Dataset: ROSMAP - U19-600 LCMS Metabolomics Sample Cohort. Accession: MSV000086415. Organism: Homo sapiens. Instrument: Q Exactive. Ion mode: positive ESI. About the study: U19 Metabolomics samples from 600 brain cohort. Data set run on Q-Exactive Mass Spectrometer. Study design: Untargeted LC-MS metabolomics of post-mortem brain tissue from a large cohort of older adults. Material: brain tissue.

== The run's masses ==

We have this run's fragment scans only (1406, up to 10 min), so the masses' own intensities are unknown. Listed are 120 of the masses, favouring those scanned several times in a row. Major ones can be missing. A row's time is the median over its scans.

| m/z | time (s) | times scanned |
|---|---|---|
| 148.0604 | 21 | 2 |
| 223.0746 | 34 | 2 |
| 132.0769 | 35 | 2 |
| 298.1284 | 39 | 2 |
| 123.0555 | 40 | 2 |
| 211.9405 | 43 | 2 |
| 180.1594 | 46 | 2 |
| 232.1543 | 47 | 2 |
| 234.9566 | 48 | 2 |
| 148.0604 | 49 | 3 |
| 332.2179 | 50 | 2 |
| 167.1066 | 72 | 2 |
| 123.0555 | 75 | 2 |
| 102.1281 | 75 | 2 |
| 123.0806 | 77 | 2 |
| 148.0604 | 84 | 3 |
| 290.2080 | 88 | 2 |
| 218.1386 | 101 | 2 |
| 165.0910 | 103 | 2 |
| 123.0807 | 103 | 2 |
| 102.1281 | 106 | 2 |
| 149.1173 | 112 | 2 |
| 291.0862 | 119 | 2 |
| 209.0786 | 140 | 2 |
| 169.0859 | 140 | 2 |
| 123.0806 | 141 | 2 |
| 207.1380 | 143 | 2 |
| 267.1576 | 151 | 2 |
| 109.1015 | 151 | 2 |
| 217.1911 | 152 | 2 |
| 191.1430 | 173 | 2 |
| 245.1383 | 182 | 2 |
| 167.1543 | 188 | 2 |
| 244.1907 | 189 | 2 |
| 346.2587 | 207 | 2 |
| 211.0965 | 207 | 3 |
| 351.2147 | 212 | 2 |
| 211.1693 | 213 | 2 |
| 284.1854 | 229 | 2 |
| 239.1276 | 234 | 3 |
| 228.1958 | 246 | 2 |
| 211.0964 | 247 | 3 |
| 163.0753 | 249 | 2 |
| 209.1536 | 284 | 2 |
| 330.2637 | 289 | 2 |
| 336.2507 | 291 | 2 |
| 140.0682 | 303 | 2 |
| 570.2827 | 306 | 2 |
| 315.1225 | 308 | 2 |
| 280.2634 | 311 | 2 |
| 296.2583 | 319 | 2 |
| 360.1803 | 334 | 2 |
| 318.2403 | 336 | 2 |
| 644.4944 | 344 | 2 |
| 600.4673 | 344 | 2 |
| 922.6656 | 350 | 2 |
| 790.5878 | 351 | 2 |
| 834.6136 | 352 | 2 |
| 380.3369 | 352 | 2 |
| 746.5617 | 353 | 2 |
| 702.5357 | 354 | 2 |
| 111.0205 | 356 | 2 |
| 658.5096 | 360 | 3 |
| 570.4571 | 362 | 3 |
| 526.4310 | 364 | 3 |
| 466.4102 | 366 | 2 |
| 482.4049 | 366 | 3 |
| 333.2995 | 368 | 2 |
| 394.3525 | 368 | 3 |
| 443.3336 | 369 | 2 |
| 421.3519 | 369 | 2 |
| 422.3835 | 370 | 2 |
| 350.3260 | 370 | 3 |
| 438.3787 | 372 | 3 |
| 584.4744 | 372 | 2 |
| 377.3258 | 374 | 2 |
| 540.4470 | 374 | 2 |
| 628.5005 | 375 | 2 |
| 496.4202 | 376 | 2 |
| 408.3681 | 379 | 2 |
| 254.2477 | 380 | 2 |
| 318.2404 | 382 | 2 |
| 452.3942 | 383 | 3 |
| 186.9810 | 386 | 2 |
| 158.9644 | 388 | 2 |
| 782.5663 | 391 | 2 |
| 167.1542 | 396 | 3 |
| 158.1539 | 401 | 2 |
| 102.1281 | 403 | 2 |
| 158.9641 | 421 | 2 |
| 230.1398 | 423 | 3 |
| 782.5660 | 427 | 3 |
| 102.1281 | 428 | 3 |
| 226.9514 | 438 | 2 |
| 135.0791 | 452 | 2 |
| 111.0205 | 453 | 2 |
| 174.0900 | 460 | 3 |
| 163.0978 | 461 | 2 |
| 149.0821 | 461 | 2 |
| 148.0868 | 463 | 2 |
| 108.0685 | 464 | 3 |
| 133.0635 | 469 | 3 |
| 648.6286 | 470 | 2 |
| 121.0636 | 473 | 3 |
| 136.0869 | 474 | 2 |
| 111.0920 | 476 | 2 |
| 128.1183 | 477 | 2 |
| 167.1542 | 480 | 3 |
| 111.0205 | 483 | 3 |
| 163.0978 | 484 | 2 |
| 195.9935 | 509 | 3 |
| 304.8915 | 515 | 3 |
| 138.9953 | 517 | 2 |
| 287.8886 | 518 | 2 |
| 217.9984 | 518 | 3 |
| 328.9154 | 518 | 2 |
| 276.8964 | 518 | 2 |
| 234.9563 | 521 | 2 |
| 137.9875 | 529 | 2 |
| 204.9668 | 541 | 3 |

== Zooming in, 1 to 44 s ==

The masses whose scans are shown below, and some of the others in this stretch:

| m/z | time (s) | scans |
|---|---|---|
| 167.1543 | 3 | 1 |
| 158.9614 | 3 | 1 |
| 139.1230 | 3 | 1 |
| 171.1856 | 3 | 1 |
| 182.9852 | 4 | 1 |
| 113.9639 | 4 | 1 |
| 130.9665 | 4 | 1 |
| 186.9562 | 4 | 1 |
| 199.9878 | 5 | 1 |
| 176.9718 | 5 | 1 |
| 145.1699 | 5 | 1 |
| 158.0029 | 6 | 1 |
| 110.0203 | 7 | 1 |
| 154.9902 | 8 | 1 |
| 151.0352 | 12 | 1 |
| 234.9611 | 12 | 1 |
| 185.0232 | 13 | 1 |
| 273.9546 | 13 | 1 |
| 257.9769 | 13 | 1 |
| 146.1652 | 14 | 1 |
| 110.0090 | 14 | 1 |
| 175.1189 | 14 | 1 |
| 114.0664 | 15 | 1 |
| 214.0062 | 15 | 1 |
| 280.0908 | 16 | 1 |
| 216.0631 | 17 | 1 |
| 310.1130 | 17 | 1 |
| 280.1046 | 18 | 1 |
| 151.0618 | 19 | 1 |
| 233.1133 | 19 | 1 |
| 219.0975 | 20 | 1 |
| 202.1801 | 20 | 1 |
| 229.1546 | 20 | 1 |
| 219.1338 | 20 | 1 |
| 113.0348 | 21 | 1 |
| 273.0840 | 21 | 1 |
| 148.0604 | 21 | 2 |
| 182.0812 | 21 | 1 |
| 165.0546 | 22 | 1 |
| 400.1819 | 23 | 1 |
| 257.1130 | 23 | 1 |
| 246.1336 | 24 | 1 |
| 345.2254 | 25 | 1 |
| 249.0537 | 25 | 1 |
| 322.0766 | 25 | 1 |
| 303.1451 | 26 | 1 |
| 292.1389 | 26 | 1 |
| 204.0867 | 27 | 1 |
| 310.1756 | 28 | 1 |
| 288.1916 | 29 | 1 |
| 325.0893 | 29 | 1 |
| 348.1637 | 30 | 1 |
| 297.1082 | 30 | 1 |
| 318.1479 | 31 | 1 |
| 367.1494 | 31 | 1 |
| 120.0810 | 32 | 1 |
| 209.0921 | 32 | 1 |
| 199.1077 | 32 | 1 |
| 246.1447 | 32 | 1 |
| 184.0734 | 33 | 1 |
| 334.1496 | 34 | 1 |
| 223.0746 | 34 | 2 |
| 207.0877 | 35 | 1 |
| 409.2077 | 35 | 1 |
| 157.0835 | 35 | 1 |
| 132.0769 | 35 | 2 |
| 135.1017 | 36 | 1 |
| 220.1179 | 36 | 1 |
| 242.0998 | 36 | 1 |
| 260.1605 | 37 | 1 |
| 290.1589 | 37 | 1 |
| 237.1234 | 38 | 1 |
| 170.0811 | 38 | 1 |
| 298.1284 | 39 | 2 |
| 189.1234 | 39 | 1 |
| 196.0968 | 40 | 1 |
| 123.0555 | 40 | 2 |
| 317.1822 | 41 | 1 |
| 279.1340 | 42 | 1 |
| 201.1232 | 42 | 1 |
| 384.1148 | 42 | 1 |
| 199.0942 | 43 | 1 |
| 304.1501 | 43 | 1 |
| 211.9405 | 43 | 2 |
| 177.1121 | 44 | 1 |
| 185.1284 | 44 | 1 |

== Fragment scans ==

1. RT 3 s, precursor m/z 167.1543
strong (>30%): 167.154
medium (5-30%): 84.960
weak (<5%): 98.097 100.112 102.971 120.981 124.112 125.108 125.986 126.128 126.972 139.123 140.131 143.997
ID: Tentative composition C10H19N2+. The call may need more than this one scan.

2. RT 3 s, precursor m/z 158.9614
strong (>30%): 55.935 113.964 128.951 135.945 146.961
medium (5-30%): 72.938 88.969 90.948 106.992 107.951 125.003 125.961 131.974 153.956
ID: Reads as salt cluster ion.

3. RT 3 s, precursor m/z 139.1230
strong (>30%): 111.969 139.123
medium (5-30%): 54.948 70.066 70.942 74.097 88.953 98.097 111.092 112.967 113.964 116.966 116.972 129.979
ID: Tentative composition C8H15N2+. This ion alone may not settle the call. Some main peaks are unassigned, so the spectrum may be mixed.

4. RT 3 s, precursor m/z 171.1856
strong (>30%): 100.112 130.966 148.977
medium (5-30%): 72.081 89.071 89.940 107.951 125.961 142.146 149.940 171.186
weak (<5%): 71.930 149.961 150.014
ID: Ion formula C10H23N2+; adduct and structure open. This scan alone may not settle the call. Some main peaks are unassigned, so the spectrum may be mixed.

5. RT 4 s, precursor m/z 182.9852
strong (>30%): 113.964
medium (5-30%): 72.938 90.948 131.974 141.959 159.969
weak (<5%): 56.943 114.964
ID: Reads as inorganic or metal-containing ion.

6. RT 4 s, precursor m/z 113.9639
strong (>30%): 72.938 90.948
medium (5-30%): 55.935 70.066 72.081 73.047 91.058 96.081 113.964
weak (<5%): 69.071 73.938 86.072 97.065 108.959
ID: Likely iron adduct ion: FeC2H4NO+.

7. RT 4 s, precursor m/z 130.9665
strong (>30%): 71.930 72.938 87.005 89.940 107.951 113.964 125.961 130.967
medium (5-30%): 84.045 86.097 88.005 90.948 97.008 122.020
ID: Likely iron adduct ion: FeC2H5NO2+.

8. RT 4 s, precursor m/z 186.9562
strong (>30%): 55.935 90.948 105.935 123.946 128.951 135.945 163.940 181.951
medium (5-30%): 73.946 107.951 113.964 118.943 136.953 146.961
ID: Reads as inorganic or metal-containing ion.

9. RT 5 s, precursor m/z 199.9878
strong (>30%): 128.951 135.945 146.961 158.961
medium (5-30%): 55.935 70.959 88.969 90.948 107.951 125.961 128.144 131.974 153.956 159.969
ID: Reads as inorganic or metal-containing ion.

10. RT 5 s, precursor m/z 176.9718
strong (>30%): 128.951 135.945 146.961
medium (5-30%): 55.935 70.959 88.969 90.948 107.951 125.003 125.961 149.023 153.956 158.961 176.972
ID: Reads as inorganic or metal-containing ion.

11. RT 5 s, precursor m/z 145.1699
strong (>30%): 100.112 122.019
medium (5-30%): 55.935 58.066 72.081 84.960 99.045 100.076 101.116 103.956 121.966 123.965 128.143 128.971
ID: Likely formula C8H20N2 ([M+H]+, ion C8H21N2+). Some main peaks are unassigned, so the spectrum may be mixed.

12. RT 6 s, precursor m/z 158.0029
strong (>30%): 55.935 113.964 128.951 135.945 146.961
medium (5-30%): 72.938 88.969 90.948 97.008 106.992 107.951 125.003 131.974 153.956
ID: Reads as inorganic or metal-containing ion.

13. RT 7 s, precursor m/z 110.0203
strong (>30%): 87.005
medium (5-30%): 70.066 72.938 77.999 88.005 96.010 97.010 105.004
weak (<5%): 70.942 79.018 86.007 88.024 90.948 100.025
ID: Reads as inorganic or metal-containing ion. This scan alone may not settle the call.

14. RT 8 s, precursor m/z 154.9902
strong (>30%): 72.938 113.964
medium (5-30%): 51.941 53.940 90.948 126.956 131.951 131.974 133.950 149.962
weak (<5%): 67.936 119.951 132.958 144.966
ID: Reads as inorganic or metal-containing ion.

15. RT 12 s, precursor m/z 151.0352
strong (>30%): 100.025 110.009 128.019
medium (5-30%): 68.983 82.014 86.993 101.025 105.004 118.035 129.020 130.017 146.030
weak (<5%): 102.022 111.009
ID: Likely magnesium adduct ion: MgC5H7N2O2+.

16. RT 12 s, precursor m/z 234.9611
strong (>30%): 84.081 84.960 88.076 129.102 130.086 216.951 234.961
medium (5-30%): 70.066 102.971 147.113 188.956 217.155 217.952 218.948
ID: Losses from the precursor: H2O to 216.951, CH2O2 to 188.956.

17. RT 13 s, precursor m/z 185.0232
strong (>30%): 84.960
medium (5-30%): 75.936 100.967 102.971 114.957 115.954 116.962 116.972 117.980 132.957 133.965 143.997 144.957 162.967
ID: Reads as inorganic or metal-containing ion.

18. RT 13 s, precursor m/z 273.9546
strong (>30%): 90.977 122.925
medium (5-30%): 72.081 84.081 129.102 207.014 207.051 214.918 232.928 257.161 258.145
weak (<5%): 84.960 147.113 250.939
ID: Reads as inorganic or metal-containing ion. This scan alone may not settle the call.

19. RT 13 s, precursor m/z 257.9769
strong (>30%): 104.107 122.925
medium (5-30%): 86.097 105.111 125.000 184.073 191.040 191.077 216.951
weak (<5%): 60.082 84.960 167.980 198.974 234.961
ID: Reads as inorganic or metal-containing ion. This scan alone may not settle the call.

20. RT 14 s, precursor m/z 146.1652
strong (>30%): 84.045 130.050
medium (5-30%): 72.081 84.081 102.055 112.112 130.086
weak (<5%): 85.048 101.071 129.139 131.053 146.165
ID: Ion formula C7H20N3+; adduct and structure open. Some main peaks are unassigned, so the spectrum may be mixed.

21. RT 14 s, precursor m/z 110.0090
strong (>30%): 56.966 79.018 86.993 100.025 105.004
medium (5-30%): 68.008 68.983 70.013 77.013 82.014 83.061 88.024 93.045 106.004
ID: Likely magnesium adduct ion: MgC3H4NO2+.

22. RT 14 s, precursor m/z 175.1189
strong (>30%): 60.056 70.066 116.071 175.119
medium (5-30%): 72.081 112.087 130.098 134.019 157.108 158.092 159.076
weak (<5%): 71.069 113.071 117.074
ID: Tentatively Arginine, NC(N)=NCCCC(N)C(=O)O (C6H14N4O2, [M+H]+). Class: Carboxylic acids and derivatives.
Structure candidates for C6H14N4O2 [M+H]+, most likely first: Arginine, NC(N)=NCCCC(N)C(=O)O (69%) | other (31%)
Peak formulas, by exact mass: 175.119 precursor | 158.092 C6H12N3O2+ loss of NH3 | 157.108 C6H13N4O+ loss of H2O | 130.098 C5H12N3O+ loss of CH3NO | 116.071 C5H10NO2+ loss of CH5N3 | 113.071 C5H9N2O+ loss of CH6N2O | 112.087 C5H10N3+ loss of CH5NO2 | 72.081 C4H10N+ | 70.066 C4H8N+

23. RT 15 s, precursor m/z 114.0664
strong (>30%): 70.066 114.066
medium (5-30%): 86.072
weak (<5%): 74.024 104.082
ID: Ion formula C4H8N3O+; adduct and structure open.

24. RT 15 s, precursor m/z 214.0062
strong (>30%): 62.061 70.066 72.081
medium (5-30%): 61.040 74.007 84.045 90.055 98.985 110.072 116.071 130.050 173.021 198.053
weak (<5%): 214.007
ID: Unassigned.

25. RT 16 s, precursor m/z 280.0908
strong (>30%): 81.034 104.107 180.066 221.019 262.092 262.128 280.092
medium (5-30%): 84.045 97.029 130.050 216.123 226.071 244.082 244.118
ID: Tentatively Glycero-3-phosphocholine, C[N+](C)(C)CCOP(=O)([O-])OCC(O)CO (C8H20NO6P, [M+Na]+).
Structure candidates for C8H20NO6P [M+Na]+, most likely first: Glycero-3-phosphocholine, C[N+](C)(C)CCOP(=O)([O-])OCC(O)CO (58%) | other (42%)
Peak formulas, by exact mass: 280.092 precursor | 221.019 C5H11NaO6P+ loss of C3H9N | 130.050 C5H8NO3+ | 104.107 C5H14NO+ | 97.029 C5H5O2+ | 84.045 C4H6NO+ | 81.034 C5H5O+

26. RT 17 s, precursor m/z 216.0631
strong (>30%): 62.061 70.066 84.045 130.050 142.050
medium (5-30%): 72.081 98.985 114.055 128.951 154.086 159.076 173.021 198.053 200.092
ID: Likely glycerol-3-phosphoethanolamine, NCCOP(=O)(O)OCC(O)CO (C5H14NO6P, [M+H]+).
Structure candidates for C5H14NO6P [M+H]+, most likely first: glycerol-3-phosphoethanolamine, NCCOP(=O)(O)OCC(O)CO (88%) | other (12%)
Peak formulas, by exact mass: 198.053 C5H13NO5P+ loss of H2O | 173.021 C3H10O6P+ loss of C2H5N | 130.050 C5H8NO3+ | 114.055 C5H8NO2+ | 98.985 H4O4P+ | 84.045 C4H6NO+ | 72.081 C4H10N+ | 70.066 C4H8N+ | 62.061 C2H8NO+

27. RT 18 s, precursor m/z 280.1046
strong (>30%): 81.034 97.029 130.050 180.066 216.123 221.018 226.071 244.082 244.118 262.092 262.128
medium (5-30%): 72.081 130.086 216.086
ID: Low-mass fragments fit 130.086 C6H12NO2+, 130.050 C5H8NO3+, 97.029 C5H5O2+, 81.034 C5H5O+.

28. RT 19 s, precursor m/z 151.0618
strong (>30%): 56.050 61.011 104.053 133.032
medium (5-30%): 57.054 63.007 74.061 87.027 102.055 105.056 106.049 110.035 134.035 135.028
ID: Tentative composition C6H7N4O+. Some main peaks are unassigned, so the spectrum may be mixed.

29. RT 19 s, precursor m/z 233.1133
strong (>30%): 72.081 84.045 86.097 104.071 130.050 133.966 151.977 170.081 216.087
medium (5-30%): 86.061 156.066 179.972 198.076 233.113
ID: Likely formula C9H16N2O5 ([M+H]+, ion C9H17N2O5+). Class: Carboxylic acids and derivatives.
Peak formulas, by exact mass: 233.113 precursor | 216.087 C9H14NO5+ loss of NH3 | 198.076 C9H12NO4+ loss of H2O + NH3 | 170.081 C8H12NO3+ loss of CH5NO2 | 156.066 C7H10NO3+ loss of C2H7NO2 | 130.050 C5H8NO3+ | 104.071 C4H10NO2+ | 86.097 C5H12N+ | 86.061 C4H8NO+ | 84.045 C4H6NO+ | 72.081 C4H10N+

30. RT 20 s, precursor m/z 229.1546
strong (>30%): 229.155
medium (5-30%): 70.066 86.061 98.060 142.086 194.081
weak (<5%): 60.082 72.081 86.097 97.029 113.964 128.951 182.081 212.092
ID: Likely Tmap, CC(C(=O)N1CCCC1C(=O)[O-])[N+](C)(C)C (C11H21N2O3, [M]+).
Structure candidates for C11H20N2O3 [M]+, most likely first: Tmap, CC(C(=O)N1CCCC1C(=O)[O-])[N+](C)(C)C (76%) | other (24%)
Peak formulas, by exact mass: 229.155 precursor | 142.086 C7H12NO2+ loss of C4H9NO | 98.060 C5H8NO+ | 97.029 C5H5O2+ | 86.097 C5H12N+ | 86.061 C4H8NO+ | 72.081 C4H10N+ | 70.066 C4H8N+ pyrrolinium (proline/pyrrolidine immonium) | 60.082 C3H10N+ protonated trimethylamine

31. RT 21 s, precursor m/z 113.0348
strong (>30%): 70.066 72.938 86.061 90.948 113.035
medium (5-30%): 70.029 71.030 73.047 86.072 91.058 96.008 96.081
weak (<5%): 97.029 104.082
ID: Tentative composition C4H5N2O2+. Some main peaks are unassigned, so the spectrum may be mixed.

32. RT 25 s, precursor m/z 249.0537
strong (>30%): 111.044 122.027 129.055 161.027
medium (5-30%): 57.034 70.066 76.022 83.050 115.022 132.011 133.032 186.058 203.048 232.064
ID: Tentative composition C8H13N2O5S+.
Peak formulas, by exact mass: 203.048 C7H11N2O3S+ loss of CH2O2 | 161.027 C6H9O3S+ loss of C2H4N2O2 | 133.032 C5H9O2S+ | 132.011 C4H6NO2S+ | 129.055 C6H9O3+ | 122.027 C3H8NO2S+ | 115.022 C5H7OS+ | 111.044 C6H7O2+ | 83.050 C5H7O+ | 76.022 C2H6NS+ | 70.066 C4H8N+ | 57.034 C3H5O+

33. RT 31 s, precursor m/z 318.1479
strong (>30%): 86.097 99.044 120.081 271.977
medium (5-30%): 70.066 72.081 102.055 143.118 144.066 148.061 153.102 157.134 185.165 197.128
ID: Likely formula C13H23N3O4S ([M+H]+, ion C13H24N3O4S+). Class: Carboxylic acids and derivatives.
Peak formulas, by exact mass: 197.128 C10H17N2O2+ | 185.165 C10H21N2O+ | 157.134 C8H17N2O+ | 153.102 C8H13N2O+ | 148.061 C5H10NO4+ | 144.066 C6H10NO3+ | 143.118 C7H15N2O+ | 120.081 C8H10N+ | 102.055 C4H8NO2+ | 99.044 C5H7O2+ | 86.097 C5H12N+ | 72.081 C4H10N+ | 70.066 C4H8N+

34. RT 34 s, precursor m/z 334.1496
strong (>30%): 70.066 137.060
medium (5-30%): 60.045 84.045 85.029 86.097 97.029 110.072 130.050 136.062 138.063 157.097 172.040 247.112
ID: Ion formula C14H24NO8+; adduct and structure open.
Peak formulas, by exact mass: 172.040 C10H6NO2+ | 137.060 C8H9O2+ | 97.029 C5H5O2+ | 85.029 C4H5O2+

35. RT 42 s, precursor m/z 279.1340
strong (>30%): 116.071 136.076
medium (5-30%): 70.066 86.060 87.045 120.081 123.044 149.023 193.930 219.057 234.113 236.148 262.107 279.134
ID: Formula C14H18N2O4, ion [M+H]+. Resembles tyrosyl-proline (NC(Cc1ccc(O)cc1)C(=O)N1CCCC1C(=O)O) but not peak for peak; possibly an isomer.
Peak formulas, by exact mass: 279.134 precursor | 234.113 C13H16NO3+ loss of CH3NO | 149.023 C8H5O3+ | 136.076 C8H10NO+ | 120.081 C8H10N+ | 116.071 C5H10NO2+ | 70.066 C4H8N+

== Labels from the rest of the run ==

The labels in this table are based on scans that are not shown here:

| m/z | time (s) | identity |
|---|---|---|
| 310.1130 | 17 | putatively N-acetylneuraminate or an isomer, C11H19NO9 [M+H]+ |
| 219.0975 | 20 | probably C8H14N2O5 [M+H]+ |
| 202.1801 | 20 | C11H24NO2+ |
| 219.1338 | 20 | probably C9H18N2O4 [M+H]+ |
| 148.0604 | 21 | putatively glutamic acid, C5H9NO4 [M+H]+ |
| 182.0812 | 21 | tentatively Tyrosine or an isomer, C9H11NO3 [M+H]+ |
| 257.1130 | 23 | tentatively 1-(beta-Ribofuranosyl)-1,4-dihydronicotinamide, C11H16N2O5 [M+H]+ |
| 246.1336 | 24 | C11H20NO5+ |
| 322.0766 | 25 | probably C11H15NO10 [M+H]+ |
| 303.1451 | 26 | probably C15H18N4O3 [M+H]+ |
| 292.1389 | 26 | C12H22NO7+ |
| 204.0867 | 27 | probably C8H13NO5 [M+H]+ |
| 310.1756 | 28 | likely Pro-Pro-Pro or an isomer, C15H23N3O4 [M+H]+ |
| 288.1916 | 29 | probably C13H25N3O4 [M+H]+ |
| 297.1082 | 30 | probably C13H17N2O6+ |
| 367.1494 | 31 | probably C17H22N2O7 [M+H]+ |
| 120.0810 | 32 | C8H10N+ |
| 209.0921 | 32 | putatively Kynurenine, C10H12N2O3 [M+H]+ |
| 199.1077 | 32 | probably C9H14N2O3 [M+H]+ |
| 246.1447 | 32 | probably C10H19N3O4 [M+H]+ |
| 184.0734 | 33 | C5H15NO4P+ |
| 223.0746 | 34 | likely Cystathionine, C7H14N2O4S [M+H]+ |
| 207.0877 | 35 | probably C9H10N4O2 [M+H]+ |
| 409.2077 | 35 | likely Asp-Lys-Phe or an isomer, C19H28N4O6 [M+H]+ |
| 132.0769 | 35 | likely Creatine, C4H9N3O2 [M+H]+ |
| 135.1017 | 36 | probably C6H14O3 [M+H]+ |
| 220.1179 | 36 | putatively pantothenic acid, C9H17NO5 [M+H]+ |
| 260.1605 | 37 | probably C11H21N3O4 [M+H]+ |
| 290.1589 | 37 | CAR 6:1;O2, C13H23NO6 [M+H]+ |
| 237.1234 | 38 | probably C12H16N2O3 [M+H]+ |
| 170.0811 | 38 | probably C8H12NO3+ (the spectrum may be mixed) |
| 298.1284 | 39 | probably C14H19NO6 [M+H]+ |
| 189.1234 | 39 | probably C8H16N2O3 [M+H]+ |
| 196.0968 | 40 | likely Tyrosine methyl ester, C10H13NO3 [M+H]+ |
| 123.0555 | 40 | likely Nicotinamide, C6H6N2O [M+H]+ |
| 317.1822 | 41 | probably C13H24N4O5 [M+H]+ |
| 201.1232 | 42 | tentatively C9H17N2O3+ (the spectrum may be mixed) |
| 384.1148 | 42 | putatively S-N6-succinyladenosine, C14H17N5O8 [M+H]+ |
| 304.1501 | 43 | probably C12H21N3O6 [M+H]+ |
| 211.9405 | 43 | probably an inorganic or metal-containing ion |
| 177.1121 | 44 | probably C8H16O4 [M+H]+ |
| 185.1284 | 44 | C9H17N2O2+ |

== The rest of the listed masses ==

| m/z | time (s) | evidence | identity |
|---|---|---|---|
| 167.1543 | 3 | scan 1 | tentatively C10H19N2+ |
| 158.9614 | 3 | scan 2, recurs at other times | probably a salt cluster ion (perhaps background, or a peak's tail) |
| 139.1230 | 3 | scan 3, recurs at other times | tentatively C8H15N2+ (the spectrum may be mixed) (perhaps background, or a peak's tail) |
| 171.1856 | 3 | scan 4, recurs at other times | probably C10H23N2+ (the spectrum may be mixed) (perhaps background, or a peak's tail) |
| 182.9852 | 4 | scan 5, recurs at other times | probably an inorganic or metal-containing ion (perhaps background, or a peak's tail) |
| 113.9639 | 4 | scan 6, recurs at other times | probably an iron adduct ion (perhaps background, or a peak's tail) |
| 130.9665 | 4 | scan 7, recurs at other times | probably an iron adduct ion (perhaps background, or a peak's tail) |
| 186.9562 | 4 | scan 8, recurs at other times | probably an inorganic or metal-containing ion (perhaps background, or a peak's tail) |
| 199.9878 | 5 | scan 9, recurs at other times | probably an inorganic or metal-containing ion (perhaps background, or a peak's tail) |
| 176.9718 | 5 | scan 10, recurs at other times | probably an inorganic or metal-containing ion (perhaps background, or a peak's tail) |
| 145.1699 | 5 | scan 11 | probably C8H20N2 [M+H]+ (the spectrum may be mixed) |
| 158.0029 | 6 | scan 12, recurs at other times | probably an inorganic or metal-containing ion (perhaps background, or a peak's tail) |
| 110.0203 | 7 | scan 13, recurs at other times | probably an inorganic or metal-containing ion (perhaps background, or a peak's tail) |
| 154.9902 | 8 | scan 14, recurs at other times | probably an inorganic or metal-containing ion (perhaps background, or a peak's tail) |
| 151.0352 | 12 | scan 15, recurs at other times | probably a magnesium adduct ion (perhaps background, or a peak's tail) |
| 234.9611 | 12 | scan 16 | unlabelled |
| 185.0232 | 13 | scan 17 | probably an inorganic or metal-containing ion |
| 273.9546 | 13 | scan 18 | probably an inorganic or metal-containing ion |
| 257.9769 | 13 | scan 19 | probably an inorganic or metal-containing ion |
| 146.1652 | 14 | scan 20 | probably C7H20N3+ (the spectrum may be mixed) |
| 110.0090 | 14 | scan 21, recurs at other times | probably a magnesium adduct ion (perhaps background, or a peak's tail) |
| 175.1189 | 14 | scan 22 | tentatively Arginine, C6H14N4O2 [M+H]+ |
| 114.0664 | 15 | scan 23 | probably C4H8N3O+ |
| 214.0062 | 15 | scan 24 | unlabelled |
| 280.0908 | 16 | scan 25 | tentatively Glycero-3-phosphocholine, C8H20NO6P [M+Na]+ |
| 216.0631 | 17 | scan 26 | likely glycerol-3-phosphoethanolamine, C5H14NO6P [M+H]+ |
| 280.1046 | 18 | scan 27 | unlabelled |
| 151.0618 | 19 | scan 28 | tentatively C6H7N4O+ (the spectrum may be mixed) |
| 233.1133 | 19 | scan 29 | probably C9H16N2O5 [M+H]+ |
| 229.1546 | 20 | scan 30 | likely Tmap, C11H21N2O3 [M]+ |
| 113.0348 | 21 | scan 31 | tentatively C4H5N2O2+ (the spectrum may be mixed) |
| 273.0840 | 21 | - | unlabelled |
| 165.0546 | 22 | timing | probably [M+H-NH3]+ of the molecule that gives 182.0812 (tentatively Tyrosine or an isomer) |
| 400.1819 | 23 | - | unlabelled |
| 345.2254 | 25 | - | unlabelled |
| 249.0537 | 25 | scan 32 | tentatively C8H13N2O5S+ |
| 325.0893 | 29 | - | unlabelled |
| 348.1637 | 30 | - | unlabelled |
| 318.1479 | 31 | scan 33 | probably C13H23N3O4S [M+H]+ |
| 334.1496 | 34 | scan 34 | C14H24NO8+ |
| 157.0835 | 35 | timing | probably [M+Na]+ of the molecule that gives 135.1017 (C6H14O3) |
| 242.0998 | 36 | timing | probably [M+Na]+ of the molecule that gives 220.1179 (putatively pantothenic acid) |
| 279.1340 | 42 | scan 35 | tentatively tyrosyl-proline or an isomer, C14H18N2O4 [M+H]+ |
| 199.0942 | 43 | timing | probably [M+Na]+ of the molecule that gives 177.1121 (C8H16O4) |

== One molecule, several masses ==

- At 21 s, 2 masses probably come from one molecule, tentatively Tyrosine or an isomer (C9H11NO3): 182.0812 [M+H]+ and 165.0546 [M+H-NH3]+.
- At 36 s, 2 masses probably come from one molecule, C6H14O3: 135.1017 [M+H]+ and 157.0835 [M+Na]+.
- At 36 s, 2 masses probably come from one molecule, putatively pantothenic acid (C9H17NO5): 220.1179 [M+H]+ and 242.0998 [M+Na]+.
- At 44 s, 2 masses probably come from one molecule, C8H16O4: 177.1121 [M+H]+ and 199.0942 [M+Na]+.